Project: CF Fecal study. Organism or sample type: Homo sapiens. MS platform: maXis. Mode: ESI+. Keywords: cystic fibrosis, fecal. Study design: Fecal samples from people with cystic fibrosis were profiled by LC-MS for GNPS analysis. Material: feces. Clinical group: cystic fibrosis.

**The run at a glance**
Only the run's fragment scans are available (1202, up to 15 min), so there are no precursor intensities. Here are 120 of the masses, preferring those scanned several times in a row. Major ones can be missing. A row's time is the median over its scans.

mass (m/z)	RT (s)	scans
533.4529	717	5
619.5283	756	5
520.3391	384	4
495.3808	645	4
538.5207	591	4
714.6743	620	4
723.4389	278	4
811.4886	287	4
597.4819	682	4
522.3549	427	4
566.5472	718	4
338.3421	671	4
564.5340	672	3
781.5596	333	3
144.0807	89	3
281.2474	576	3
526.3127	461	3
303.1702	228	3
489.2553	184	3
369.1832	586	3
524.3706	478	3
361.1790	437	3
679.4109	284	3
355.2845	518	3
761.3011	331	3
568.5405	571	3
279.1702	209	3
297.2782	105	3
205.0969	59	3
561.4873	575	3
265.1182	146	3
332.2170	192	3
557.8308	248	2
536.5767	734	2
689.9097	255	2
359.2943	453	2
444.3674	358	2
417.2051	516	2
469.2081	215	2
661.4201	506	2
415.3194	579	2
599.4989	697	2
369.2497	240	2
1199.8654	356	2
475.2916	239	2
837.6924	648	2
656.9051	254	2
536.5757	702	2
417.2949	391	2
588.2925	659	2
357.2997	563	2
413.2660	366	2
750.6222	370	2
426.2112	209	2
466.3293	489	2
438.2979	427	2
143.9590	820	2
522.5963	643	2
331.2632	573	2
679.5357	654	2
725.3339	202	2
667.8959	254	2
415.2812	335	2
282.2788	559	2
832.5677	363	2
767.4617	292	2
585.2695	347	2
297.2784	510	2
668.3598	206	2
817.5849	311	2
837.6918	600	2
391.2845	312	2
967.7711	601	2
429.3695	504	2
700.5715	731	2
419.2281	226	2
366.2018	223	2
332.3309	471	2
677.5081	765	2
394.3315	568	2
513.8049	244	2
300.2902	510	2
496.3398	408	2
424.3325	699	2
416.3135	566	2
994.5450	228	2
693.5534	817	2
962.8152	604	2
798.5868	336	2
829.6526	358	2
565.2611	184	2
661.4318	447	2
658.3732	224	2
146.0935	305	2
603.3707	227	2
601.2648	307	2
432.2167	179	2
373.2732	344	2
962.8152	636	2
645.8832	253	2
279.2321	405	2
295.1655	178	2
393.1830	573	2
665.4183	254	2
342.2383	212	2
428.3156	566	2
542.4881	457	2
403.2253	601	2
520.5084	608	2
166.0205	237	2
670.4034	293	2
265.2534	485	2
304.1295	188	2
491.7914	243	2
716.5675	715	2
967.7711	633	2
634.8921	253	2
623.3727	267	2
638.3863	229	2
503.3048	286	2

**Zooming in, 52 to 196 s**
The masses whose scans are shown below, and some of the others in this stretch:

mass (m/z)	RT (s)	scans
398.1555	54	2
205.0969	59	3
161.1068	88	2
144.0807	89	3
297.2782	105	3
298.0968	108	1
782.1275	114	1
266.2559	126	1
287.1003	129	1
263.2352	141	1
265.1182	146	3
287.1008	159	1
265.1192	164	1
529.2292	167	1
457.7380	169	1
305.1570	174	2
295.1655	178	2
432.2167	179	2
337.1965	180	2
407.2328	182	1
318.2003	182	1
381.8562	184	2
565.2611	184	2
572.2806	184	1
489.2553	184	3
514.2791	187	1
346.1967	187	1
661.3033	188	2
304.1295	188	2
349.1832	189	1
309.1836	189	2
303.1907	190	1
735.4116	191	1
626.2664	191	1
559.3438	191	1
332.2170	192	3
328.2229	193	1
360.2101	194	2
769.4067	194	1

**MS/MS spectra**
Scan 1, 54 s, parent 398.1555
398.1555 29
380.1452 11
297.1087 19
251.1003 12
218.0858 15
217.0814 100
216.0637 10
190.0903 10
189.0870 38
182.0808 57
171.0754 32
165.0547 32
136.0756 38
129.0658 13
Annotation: Likely formula C17H23N3O8 ([M+H]+, ion C17H24N3O8+). (p = 0.98). Likely class: Polypeptides.
Peak assignments:
- m/z 398.1555 C17H24N3O8+ (precursor)
- m/z 380.1452 C17H22N3O7+ (loss of H2O)
- m/z 297.1087 C13H17N2O6+ (loss of C4H7NO2)
- m/z 217.0814 C8H13N2O5+ (loss of C9H11NO3)
- m/z 189.0870 C7H13N2O4+
- m/z 182.0808 C9H12NO3+
- m/z 171.0754 C7H11N2O3+
- m/z 165.0547 C9H9O3+
- m/z 136.0756 C8H10NO+
- m/z 129.0658 C5H9N2O2+
Chance of each structure for C17H23N3O8 [M+H]+:
- 50% Thr-Asp-Tyr, CC(O)C(N)C(=O)NC(CC(=O)O)C(=O)NC(Cc1ccc(O)cc1)C(=O)O
- 50% something else

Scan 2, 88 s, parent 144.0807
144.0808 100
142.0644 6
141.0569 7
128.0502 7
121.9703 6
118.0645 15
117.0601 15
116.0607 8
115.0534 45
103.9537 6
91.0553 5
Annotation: The ion is C10H10N+. (p = 1.00). Likely class: Indoles and derivatives.
Peak assignments:
- m/z 144.0808 C10H10N+ (precursor)
- m/z 128.0502 C9H6N+ (loss of CH4)
- m/z 118.0645 C8H8N+ (loss of C2H2)
- m/z 115.0534 C9H7+ (loss of CH3N)

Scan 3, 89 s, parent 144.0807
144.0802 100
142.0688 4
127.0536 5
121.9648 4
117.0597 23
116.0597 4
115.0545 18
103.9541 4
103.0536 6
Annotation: The ion is C10H10N+. This scan alone may not settle the call.

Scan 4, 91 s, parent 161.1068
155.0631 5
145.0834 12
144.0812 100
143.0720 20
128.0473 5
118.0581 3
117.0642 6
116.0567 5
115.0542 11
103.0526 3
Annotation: [M+H]+ of C10H12N2, probably Tryptamine, NCCc1c[nH]c2ccccc12. (p = 0.83). Likely class: Indoles and derivatives.
Peak assignments:
- m/z 144.0812 C10H10N+ (loss of NH3)
- m/z 143.0720 C10H9N+•
- m/z 115.0542 C9H7+ (loss of CH6N2)
Chance of each structure for C10H12N2 [M+H]+:
- 83% Tryptamine, NCCc1c[nH]c2ccccc12
- 17% something else

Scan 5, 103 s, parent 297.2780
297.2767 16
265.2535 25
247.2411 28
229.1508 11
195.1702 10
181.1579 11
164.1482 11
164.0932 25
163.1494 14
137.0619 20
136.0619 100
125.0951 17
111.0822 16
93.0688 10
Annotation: Best ion formula, uncertain: C19H37O2+. Much of the strong signal is not assigned to this ion.

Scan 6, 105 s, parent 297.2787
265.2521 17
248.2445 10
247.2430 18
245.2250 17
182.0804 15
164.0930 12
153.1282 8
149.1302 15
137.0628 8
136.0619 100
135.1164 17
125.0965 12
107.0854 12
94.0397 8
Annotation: The ion is C19H37O2+. Much of the strong signal is not assigned to this ion.

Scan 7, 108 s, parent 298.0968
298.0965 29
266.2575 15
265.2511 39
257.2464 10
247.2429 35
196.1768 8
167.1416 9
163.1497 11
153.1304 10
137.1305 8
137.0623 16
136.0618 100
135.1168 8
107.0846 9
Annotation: Best ion formula, uncertain: C11H16N5O3S+.

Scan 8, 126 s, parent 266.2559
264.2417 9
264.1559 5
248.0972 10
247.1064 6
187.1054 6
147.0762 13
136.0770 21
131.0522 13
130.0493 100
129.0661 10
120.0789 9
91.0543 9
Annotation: Unassigned.

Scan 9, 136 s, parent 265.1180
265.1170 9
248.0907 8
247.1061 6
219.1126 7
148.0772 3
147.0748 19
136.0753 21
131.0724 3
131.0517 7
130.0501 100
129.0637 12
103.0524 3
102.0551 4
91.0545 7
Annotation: Phenylacetylglutamine, C13H16N2O4, [M+H]+, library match (level 2). SMILES NC(=O)CCC(NC(=O)Cc1ccccc1)C(=O)O. Class: Carboxylic acids and derivatives.
Peak assignments:
- m/z 265.1170 C13H17N2O4+ (precursor)
- m/z 248.0907 C13H14NO4+ (loss of NH3)
- m/z 247.1061 C13H15N2O3+ (loss of H2O)
- m/z 136.0753 C8H10NO+ from *NC(=O)Cc1ccccc1
- m/z 130.0501 C5H8NO3+ from *C(CCC(N)=O)C(=O)O
- m/z 91.0545 C7H7+ benzyl/tropylium

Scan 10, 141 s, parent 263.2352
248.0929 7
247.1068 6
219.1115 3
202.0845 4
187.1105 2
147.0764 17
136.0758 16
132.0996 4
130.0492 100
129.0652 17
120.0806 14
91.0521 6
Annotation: No confident match or formula.

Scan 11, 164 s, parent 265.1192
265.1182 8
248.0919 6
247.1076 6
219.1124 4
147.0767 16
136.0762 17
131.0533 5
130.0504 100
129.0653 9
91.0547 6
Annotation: Phenylacetylglutamine, C13H16N2O4, [M+H]+, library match (level 2). SMILES NC(=O)CCC(NC(=O)Cc1ccccc1)C(=O)O. Compound class: Organic acids and derivatives / Carboxylic acids and derivatives.
Peak assignments:
- m/z 265.1182 C13H17N2O4+ (precursor)
- m/z 248.0919 C13H14NO4+ (loss of NH3)
- m/z 247.1076 C13H15N2O3+ (loss of H2O)
- m/z 147.0767 C5H11N2O3+ from *NC(CCC(N)=O)C(=O)O
- m/z 136.0762 C8H10NO+ from *NC(=O)Cc1ccccc1
- m/z 130.0504 C5H8NO3+ from *C(CCC(N)=O)C(=O)O
- m/z 129.0653 C5H9N2O2+ (loss of C8H8O2)
- m/z 91.0547 C7H7+ benzyl/tropylium

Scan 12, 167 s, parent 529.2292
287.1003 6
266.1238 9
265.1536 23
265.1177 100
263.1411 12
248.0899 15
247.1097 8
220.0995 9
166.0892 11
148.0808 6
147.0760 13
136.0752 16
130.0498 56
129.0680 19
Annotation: Appears at about the same time as scan 11, and together they fit one molecule, C13H16N2O4, as [M+H]+ there and [2M+H]+ here. That would make the ion C26H33N4O8+.
Peak assignments:
- m/z 265.1536 C14H21N2O3+
- m/z 265.1177 C13H17N2O4+
- m/z 263.1411 C17H17N3+•
- m/z 147.0760 C5H11N2O3+
- m/z 136.0752 C8H10NO+
- m/z 130.0498 C5H8NO3+

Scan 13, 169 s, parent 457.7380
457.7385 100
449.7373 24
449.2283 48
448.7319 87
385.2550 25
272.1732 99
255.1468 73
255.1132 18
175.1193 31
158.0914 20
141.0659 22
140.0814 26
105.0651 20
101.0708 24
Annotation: By mass alone: 140.0814 C6H10N3O+, 105.0651 C3H9N2O2+, 101.0708 C4H9N2O+.

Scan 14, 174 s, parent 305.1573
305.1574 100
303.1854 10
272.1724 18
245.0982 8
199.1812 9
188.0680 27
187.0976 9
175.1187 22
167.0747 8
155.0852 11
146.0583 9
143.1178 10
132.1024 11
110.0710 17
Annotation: By mass alone: 155.0852 C12H11+, 132.1024 C6H14NO2+, 110.0710 C5H8N3+. Possible markers: 110.0710 (histidine immonium).

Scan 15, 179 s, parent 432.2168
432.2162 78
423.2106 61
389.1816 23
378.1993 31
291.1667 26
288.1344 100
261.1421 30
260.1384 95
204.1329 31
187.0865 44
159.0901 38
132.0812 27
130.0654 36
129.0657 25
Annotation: By mass alone: 132.0812 C9H10N+, 130.0654 C9H8N+, 129.0657 C5H9N2O2+. Possible markers: 130.0654 (indole methylene).

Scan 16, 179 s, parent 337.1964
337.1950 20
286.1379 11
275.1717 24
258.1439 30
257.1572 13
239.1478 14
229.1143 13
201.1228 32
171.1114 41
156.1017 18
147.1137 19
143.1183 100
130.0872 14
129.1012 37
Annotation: By mass alone: 143.1183 C7H15N2O+, 130.0872 C6H12NO2+.

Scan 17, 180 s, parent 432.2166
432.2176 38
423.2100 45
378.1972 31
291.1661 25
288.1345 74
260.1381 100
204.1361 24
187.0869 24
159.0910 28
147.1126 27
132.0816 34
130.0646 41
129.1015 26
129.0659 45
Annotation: By mass alone: 159.0910 C10H11N2+, 147.1126 C6H15N2O2+, 132.0816 C9H10N+, 130.0646 C9H8N+. Possible markers: 159.0910 (tryptophan immonium), 130.0646 (indole methylene).

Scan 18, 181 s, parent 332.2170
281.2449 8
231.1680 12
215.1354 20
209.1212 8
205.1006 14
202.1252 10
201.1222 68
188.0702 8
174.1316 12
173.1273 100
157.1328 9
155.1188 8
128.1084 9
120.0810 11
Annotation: Best ion formula, uncertain: C15H30N3O5+. (p = 0.54).
Peak assignments:
- m/z 201.1222 C9H17N2O3+ (loss of C6H13NO2)
- m/z 173.1273 C8H17N2O2+ (loss of C7H13NO3)
- m/z 157.1328 C8H17N2O+ (loss of C7H13NO4)
- m/z 155.1188 C8H15N2O+ (loss of C7H15NO4)
- m/z 120.0810 C8H10N+
Chance of each structure for C15H29N3O5 [M+H]+:
- 16% Ser-Ile-Ile, CCC(C)C(NC(=O)C(NC(=O)C(N)CO)C(C)CC)C(=O)O
- 10% Thr-Val-Leu, CC(C)CC(NC(=O)C(NC(=O)C(N)C(C)O)C(C)C)C(=O)O
- 9% Ser-Leu-Leu, CC(C)CC(NC(=O)C(CC(C)C)NC(=O)C(N)CO)C(=O)O
- 4% Ser-Ile-Leu, CCC(C)C(NC(=O)C(N)CO)C(=O)NC(CC(C)C)C(=O)O
- 4% Ser-Leu-Ile, CCC(C)C(NC(=O)C(CC(C)C)NC(=O)C(N)CO)C(=O)O
- 57% something else

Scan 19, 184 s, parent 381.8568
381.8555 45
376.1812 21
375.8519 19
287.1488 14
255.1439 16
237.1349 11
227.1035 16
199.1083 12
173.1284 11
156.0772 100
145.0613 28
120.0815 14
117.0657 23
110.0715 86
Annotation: By mass alone: 120.0815 C8H10N+, 117.0657 C4H9N2O2+.

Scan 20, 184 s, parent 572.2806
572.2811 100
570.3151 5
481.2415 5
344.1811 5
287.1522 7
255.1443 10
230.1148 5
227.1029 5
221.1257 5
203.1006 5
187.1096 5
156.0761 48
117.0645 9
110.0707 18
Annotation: By mass alone: 156.0761 C6H10N3O2+, 110.0707 C5H8N3+. Possible markers: 110.0707 (histidine immonium).

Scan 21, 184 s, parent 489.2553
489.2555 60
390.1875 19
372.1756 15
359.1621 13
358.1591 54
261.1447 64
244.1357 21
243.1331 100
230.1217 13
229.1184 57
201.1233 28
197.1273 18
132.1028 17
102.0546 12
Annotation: Likely formula C21H36N4O9 ([M+H]+, ion C21H37N4O9+). (p = 0.98). Likely class: Polypeptides.
Peak assignments:
- m/z 489.2555 C21H37N4O9+ (precursor)
- m/z 390.1875 C16H28N3O8+ (loss of C5H9NO)
- m/z 372.1756 C16H26N3O7+ (loss of C5H11NO2)
- m/z 358.1591 C15H24N3O7+ (loss of C6H13NO2)
- m/z 261.1447 C11H21N2O5+
- m/z 243.1331 C11H19N2O4+
- m/z 229.1184 C10H17N2O4+
- m/z 201.1233 C9H17N2O3+
- m/z 197.1273 C10H17N2O2+
- m/z 132.1028 C6H14NO2+
- m/z 102.0546 C4H8NO2+
Chance of each structure for C21H36N4O9 [M+H]+:
- 6% CC(C)CC(NC(=O)C(CCC(=O)O)NC(=O)C(CCC(=O)O)NC(=O)C(N)C(C)C)C(=O)O (in silico)
- 4% CCC(C)C(NC(=O)C(CCC(=O)O)NC(=O)C(CCC(=O)O)NC(=O)C(N)C(C)C)C(=O)O (in silico)
- 90% something else

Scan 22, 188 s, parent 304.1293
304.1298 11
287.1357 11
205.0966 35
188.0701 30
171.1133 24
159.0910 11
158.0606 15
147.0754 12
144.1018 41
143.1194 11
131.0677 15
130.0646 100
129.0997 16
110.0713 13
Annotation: The ion is C15H18N3O4+. (p = 0.95). Likely class: Carboxylic acids and derivatives.
Peak assignments:
- m/z 304.1298 C15H18N3O4+ (precursor)
- m/z 205.0966 C11H13N2O2+ (loss of C4H5NO2)
- m/z 188.0701 C11H10NO2+ (loss of C4H8N2O2)
- m/z 159.0910 C10H11N2+ (loss of C5H7NO4)
- m/z 158.0606 C10H8NO+ (loss of C5H10N2O3)
- m/z 147.0754 C5H11N2O3+ (loss of C10H7NO)
- m/z 144.1018 C7H14NO2+ (loss of C8H4N2O2)
- m/z 130.0646 C9H8N+ (loss of C6H10N2O4)
- m/z 110.0713 C5H8N3+ (loss of C10H10O4)

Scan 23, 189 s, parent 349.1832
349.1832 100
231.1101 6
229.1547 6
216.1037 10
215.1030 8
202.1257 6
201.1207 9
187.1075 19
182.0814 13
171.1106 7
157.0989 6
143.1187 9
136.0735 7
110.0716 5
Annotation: By mass alone: 143.1187 C7H15N2O+.

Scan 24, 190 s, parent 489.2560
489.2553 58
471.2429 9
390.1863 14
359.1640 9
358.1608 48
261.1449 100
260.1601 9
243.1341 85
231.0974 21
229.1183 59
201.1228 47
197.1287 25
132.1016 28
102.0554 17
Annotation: Likely formula C21H36N4O9 ([M+H]+, ion C21H37N4O9+). (p = 1.00). Likely class: Polypeptides.
Peak assignments:
- m/z 489.2553 C21H37N4O9+ (precursor)
- m/z 471.2429 C21H35N4O8+ (loss of H2O)
- m/z 390.1863 C16H28N3O8+ (loss of C5H9NO)
- m/z 358.1608 C15H24N3O7+ (loss of C6H13NO2)
- m/z 261.1449 C11H21N2O5+
- m/z 260.1601 C11H22N3O4+
- m/z 243.1341 C11H19N2O4+
- m/z 231.0974 C9H15N2O5+
- m/z 229.1183 C10H17N2O4+
- m/z 201.1228 C9H17N2O3+
- m/z 197.1287 C10H17N2O2+
- m/z 132.1016 C6H14NO2+
- m/z 102.0554 C4H8NO2+
Chance of each structure for C21H36N4O9 [M+H]+:
- 6% CC(C)CC(NC(=O)C(CCC(=O)O)NC(=O)C(CCC(=O)O)NC(=O)C(N)C(C)C)C(=O)O (in silico)
- 4% CCC(C)C(NC(=O)C(CCC(=O)O)NC(=O)C(CCC(=O)O)NC(=O)C(N)C(C)C)C(=O)O (in silico)
- 90% something else

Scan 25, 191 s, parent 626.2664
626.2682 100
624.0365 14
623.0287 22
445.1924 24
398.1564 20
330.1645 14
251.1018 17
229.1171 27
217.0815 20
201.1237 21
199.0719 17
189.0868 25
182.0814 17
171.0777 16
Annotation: [M+H]+ of C27H39N5O12; a weak lead is CC(C)CC(NC(=O)C(N)CC(=O)O)C(=O)NC(C(=O)NC(CC(=O)O)C(=O)NC(Cc1ccc(O)cc1)C(=O)O)C(C)O or something close to it. (p = 0.51). Likely class: Polypeptides.
Peak assignments:
- m/z 626.2682 C27H40N5O12+ (precursor)
- m/z 445.1924 C18H29N4O9+ (loss of C9H11NO3)
- m/z 398.1564 C17H24N3O8+
- m/z 330.1645 C14H24N3O6+
- m/z 251.1018 C12H15N2O4+
- m/z 229.1171 C10H17N2O4+
- m/z 217.0815 C8H13N2O5+
- m/z 201.1237 C9H17N2O3+
- m/z 199.0719 C8H11N2O4+
- m/z 189.0868 C7H13N2O4+
- m/z 182.0814 C9H12NO3+

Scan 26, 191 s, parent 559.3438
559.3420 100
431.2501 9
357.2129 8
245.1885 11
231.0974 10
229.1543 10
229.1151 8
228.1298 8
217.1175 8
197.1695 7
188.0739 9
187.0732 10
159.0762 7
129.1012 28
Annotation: By mass alone: 159.0762 C6H11N2O3+.

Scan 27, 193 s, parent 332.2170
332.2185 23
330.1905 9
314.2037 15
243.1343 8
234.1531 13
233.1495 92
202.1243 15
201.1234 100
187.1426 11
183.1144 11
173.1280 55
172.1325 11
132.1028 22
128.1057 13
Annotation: Likely formula C15H29N3O5 ([M+H]+, ion C15H30N3O5+). (p = 0.94).
Peak assignments:
- m/z 332.2185 C15H30N3O5+ (precursor)
- m/z 243.1343 C11H19N2O4+ (loss of C4H11NO)
- m/z 233.1495 C10H21N2O4+ (loss of C5H9NO)
- m/z 201.1234 C9H17N2O3+ (loss of C6H13NO2)
- m/z 173.1280 C8H17N2O2+ (loss of C7H13NO3)
- m/z 172.1325 C9H18NO2+ (loss of C6H12N2O3)
- m/z 132.1028 C6H14NO2+

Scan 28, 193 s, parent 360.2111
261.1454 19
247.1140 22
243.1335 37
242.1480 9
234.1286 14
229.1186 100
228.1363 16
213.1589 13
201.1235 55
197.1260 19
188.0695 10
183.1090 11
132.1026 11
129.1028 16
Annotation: By mass alone: 132.1026 C6H14NO2+, 129.1028 C6H13N2O+.

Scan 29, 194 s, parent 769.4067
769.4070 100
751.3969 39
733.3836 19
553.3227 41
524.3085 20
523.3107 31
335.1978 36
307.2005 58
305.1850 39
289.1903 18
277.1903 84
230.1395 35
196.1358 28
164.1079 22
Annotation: Mass differences fit H2O to 751.3969, 2 H2O to 733.3836. By mass alone: 164.1079 C10H14NO+.

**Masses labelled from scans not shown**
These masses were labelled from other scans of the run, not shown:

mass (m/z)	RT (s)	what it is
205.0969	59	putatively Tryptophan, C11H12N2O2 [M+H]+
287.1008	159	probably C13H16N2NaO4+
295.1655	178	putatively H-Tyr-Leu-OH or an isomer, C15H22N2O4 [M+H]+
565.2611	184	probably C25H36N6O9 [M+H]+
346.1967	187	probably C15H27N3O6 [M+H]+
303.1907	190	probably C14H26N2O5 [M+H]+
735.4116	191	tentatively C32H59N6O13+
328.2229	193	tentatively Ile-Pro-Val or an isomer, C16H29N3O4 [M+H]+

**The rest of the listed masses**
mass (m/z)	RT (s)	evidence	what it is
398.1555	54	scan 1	probably C17H23N3O8 [M+H]+
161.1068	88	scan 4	likely Tryptamine, C10H12N2 [M+H]+
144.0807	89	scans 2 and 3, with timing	probably [M+H-NH3]+ of the molecule that gives 161.1068 (likely Tryptamine)
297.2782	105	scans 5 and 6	tentatively C19H37O2+ (the spectrum may be mixed)
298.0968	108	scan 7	tentatively C11H16N5O3S+
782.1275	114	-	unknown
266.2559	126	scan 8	unknown
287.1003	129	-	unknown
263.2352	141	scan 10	unknown
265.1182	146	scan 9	putatively Phenylacetylglutamine, C13H16N2O4 [M+H]+
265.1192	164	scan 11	putatively Phenylacetylglutamine, C13H16N2O4 [M+H]+
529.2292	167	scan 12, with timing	probably [2M+H]+ of the molecule that gives 265.1192 (putatively Phenylacetylglutamine)
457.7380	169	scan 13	unknown
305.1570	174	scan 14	unknown
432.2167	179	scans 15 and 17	unknown
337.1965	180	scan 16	unknown
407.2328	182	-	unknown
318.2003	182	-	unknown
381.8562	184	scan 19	unknown
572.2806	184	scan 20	unknown
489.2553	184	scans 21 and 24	probably C21H36N4O9 [M+H]+
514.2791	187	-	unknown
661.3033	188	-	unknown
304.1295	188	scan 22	C15H18N3O4+
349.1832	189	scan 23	unknown
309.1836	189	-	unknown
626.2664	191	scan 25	tentatively CC(C)CC(NC(=O)C(N)CC(=O)O)C(=O)NC(C(=O)NC(CC(=O)O)C(=O)NC(Cc1ccc(O)cc1)C(=O)O)C(C)O or an isomer, C27H39N5O12 [M+H]+
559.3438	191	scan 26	unknown
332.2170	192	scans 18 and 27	probably C15H29N3O5 [M+H]+
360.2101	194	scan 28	unknown
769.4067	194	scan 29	unknown

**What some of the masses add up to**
- At 88 s, 2 masses probably come from one molecule, likely Tryptamine (C10H12N2): 161.1068 [M+H]+ and 144.0807 [M+H-NH3]+.
- At 164 s, 2 masses probably come from one molecule, putatively Phenylacetylglutamine (C13H16N2O4): 265.1192 [M+H]+ and 529.2292 [2M+H]+.